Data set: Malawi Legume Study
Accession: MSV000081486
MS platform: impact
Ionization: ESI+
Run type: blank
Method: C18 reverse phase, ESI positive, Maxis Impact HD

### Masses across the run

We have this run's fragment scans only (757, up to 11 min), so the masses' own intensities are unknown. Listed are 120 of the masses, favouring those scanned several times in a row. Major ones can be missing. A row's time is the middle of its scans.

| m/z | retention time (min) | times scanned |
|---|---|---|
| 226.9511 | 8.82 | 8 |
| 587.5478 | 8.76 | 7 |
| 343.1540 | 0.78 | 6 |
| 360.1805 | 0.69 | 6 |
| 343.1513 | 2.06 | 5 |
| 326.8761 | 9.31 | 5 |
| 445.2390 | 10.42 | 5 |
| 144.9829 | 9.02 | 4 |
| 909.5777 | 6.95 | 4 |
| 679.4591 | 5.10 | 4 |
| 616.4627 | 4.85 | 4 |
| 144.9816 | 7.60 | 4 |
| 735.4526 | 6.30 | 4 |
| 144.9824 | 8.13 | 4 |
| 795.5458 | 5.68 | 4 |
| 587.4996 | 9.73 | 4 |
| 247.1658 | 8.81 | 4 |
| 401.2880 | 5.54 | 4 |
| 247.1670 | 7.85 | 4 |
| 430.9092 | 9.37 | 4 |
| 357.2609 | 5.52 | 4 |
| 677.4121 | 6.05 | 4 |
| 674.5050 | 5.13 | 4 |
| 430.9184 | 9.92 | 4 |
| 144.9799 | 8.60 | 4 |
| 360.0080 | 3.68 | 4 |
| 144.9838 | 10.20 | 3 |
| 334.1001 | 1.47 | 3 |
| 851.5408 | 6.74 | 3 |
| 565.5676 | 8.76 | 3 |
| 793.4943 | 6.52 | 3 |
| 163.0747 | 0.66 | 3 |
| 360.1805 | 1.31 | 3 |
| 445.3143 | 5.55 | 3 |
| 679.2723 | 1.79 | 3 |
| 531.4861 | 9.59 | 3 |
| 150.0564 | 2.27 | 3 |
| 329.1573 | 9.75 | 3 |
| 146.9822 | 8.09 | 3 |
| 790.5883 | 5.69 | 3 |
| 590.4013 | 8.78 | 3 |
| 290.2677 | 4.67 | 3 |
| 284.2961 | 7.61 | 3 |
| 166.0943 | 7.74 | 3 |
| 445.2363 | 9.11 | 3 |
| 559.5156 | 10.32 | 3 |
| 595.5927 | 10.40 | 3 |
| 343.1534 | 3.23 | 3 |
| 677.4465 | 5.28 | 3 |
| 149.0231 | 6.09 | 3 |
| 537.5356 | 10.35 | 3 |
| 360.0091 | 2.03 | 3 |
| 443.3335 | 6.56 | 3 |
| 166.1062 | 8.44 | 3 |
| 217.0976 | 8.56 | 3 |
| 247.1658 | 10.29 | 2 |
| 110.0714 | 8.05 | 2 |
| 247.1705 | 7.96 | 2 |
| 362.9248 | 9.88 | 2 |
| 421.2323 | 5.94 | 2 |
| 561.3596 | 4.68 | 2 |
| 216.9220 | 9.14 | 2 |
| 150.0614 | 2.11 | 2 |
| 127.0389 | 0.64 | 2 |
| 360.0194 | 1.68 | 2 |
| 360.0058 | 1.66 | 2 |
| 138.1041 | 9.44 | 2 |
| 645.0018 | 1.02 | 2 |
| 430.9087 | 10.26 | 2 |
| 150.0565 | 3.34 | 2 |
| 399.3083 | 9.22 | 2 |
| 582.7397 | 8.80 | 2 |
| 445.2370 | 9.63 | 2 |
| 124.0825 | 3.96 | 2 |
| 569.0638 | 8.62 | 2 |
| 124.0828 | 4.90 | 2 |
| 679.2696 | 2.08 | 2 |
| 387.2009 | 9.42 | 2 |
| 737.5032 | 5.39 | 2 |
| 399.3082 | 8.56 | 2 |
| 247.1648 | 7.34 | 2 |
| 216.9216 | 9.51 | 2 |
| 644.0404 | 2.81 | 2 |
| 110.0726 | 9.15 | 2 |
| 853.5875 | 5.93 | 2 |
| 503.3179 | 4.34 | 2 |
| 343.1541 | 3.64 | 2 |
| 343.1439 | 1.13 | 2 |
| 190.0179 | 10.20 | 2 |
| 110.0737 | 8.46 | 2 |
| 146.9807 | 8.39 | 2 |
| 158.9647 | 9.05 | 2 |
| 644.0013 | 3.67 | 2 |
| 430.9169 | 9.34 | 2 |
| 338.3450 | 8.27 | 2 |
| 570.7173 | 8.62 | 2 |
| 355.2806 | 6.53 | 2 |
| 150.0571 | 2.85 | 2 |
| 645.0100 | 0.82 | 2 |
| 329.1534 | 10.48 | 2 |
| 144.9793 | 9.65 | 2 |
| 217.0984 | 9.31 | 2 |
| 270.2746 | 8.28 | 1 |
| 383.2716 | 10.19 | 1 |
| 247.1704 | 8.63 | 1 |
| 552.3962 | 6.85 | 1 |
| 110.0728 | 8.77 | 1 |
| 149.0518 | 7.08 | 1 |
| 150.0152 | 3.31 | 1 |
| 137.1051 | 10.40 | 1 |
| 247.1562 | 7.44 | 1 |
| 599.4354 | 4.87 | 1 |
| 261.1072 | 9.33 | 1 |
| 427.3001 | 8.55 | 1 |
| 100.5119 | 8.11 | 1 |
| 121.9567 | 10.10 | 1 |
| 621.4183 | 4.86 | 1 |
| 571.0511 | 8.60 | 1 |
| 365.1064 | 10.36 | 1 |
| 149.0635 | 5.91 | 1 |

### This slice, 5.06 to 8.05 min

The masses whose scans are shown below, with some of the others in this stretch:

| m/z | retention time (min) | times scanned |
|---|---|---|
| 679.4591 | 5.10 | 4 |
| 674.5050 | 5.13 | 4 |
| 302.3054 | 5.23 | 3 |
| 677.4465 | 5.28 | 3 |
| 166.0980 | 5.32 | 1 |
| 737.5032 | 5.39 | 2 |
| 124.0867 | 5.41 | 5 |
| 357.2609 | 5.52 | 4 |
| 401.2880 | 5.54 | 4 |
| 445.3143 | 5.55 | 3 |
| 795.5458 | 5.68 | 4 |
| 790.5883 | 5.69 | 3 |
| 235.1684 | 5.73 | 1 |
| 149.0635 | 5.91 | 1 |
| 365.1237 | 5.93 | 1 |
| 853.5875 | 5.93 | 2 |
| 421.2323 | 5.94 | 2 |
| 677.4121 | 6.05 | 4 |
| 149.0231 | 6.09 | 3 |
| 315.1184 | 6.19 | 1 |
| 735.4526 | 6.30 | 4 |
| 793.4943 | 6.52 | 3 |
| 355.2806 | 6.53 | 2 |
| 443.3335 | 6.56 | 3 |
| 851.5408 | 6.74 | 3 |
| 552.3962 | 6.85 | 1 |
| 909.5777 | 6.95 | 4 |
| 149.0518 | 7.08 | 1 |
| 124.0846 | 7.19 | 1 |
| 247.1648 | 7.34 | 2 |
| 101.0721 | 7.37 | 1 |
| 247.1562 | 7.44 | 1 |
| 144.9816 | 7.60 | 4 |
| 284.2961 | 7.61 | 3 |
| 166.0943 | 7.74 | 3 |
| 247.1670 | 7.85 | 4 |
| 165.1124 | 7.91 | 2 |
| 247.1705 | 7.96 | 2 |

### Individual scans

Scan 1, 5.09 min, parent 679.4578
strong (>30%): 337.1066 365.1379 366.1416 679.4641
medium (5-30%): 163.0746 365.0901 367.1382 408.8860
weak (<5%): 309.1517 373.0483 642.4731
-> Tentative composition C33H68NaO12+. Another ion of the same compound would help confirm this.

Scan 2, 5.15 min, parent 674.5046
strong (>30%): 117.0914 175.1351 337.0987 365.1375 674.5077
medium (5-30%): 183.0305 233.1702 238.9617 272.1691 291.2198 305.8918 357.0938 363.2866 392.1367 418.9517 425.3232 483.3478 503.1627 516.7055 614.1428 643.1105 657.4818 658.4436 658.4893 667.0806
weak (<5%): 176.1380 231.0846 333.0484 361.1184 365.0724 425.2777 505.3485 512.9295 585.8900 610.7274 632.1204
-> Tentative composition C33H72NO12+. A better scan would help confirm this.

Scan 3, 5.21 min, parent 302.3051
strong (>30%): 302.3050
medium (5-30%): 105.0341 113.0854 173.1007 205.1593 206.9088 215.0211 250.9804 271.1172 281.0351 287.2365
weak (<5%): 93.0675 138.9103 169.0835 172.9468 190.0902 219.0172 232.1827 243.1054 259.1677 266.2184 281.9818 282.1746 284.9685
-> Tentative composition C18H40NO2+.

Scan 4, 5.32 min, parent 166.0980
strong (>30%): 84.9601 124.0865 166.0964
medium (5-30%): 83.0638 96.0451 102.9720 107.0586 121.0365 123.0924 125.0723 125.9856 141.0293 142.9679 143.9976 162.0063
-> Tentative composition C8H12N3O+. A better scan would help confirm this.

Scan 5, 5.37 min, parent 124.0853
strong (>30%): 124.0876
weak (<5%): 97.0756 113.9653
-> Likely formula C6H9N3 ([M+H]+, ion C6H10N3+).

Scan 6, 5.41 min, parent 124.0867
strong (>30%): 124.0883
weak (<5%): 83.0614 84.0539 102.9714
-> Tentative composition C6H10N3+.

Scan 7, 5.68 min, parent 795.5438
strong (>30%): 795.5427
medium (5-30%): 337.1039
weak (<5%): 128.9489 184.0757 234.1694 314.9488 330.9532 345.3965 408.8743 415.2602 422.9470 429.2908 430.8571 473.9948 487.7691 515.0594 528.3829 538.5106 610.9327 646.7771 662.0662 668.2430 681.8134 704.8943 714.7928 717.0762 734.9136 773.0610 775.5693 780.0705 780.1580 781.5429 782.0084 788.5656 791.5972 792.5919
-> Tentative composition C39H80NaO14+. Another ion of the same compound would help confirm this.

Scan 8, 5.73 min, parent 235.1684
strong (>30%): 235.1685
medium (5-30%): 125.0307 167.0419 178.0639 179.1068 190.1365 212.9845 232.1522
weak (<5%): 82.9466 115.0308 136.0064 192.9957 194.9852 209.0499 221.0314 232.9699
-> Tentative composition C15H23O2+. A better scan would help confirm this.

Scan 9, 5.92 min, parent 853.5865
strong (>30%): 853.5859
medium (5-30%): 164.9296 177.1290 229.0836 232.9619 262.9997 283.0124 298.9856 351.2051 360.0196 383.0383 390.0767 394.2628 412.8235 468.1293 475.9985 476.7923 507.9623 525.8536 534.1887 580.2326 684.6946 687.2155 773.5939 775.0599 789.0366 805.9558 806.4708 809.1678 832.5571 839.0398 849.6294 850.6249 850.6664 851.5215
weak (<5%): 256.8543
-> Ion formula C42H86NaO15+; adduct and structure open. Another ion of the same compound would help confirm this.

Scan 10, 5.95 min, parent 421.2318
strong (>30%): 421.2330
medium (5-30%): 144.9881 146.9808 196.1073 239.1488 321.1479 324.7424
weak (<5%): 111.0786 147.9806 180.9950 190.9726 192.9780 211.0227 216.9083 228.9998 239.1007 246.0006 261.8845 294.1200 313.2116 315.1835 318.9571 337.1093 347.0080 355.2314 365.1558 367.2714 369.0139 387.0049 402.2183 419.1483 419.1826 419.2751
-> Peaks explained: 146.9808 C2H5NaO4P+, 111.0786 C5H12NaO+. Tentatively Tri(butoxyethyl)phosphate, CCCCOCCOP(=O)(OCCOCCCC)OCCOCCCC (C18H39O7P, [M+Na]+).

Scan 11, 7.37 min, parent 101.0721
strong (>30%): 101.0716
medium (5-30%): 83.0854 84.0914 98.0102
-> Likely formula C4H8N2O ([M+H]+, ion C4H9N2O+).

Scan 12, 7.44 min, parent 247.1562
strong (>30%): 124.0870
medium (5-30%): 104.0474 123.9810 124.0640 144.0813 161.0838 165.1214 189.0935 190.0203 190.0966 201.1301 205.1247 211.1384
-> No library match. Candidate ion formulas, none certain: C13H19N4O+, score 0.14. Fragments with one fitting formula: 144.0813 C10H10N+.

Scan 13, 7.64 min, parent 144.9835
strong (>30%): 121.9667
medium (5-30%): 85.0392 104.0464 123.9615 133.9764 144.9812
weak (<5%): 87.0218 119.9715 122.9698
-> Tentative composition C5H2N2NaS+. A better scan would help confirm this. Much of the strong signal is not assigned to this ion.

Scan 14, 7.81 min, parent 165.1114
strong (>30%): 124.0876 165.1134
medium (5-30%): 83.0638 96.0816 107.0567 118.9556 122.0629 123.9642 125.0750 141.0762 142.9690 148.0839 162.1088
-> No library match. No confident formula. Precursor loses NH3 to 148.0839. Fragments with one fitting formula: 96.0816 C6H10N+.

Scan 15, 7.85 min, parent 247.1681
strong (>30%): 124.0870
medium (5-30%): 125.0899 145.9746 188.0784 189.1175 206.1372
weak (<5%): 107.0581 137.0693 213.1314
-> Ion formula C12H19N6+; adduct and structure open. A better scan would help confirm this. (p = 0.90)

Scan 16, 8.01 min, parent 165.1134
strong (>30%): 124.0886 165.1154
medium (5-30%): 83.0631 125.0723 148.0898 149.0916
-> Tentative composition C8H13N4+. A better scan would help confirm this. Much of the strong signal is not assigned to this ion.

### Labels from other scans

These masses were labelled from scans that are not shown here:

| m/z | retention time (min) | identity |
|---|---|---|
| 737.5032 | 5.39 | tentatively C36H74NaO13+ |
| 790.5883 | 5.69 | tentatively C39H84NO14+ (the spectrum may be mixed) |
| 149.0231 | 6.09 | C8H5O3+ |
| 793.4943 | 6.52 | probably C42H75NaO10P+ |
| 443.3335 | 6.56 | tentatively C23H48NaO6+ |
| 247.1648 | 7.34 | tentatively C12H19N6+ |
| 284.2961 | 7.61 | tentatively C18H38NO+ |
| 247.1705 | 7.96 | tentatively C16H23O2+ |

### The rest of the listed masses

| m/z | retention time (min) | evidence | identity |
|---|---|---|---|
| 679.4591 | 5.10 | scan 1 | tentatively C33H68NaO12+ |
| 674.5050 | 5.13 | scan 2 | tentatively C33H72NO12+ |
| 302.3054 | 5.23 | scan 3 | tentatively C18H40NO2+ |
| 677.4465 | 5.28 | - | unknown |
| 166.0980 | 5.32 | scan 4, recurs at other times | tentatively C8H12N3O+ (perhaps background, or a peak's tail) |
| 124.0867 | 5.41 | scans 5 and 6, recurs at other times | probably C6H9N3 [M+H]+ (perhaps background, or a peak's tail) |
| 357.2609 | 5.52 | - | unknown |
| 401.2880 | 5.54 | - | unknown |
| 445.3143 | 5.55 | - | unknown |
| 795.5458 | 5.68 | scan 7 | tentatively C39H80NaO14+ |
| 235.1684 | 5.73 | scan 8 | tentatively C15H23O2+ |
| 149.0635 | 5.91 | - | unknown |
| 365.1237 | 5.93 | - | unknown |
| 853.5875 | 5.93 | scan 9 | probably C42H86NaO15+ |
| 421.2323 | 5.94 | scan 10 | tentatively Tri(butoxyethyl)phosphate, C18H39O7P [M+Na]+, usually a lab contaminant |
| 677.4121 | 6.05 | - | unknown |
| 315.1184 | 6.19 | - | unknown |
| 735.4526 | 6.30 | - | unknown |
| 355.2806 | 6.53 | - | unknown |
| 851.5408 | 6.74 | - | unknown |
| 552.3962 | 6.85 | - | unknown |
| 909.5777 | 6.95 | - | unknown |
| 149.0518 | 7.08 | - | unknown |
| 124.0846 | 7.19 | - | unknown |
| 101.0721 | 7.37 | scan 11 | probably C4H8N2O [M+H]+ |
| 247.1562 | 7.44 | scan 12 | unknown |
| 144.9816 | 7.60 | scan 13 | tentatively C5H2N2NaS+ (the spectrum may be mixed) |
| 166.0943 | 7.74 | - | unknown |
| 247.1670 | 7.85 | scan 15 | probably C12H19N6+ |
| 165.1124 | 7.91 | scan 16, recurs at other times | tentatively C8H13N4+ (the spectrum may be mixed) (perhaps background, or a peak's tail) |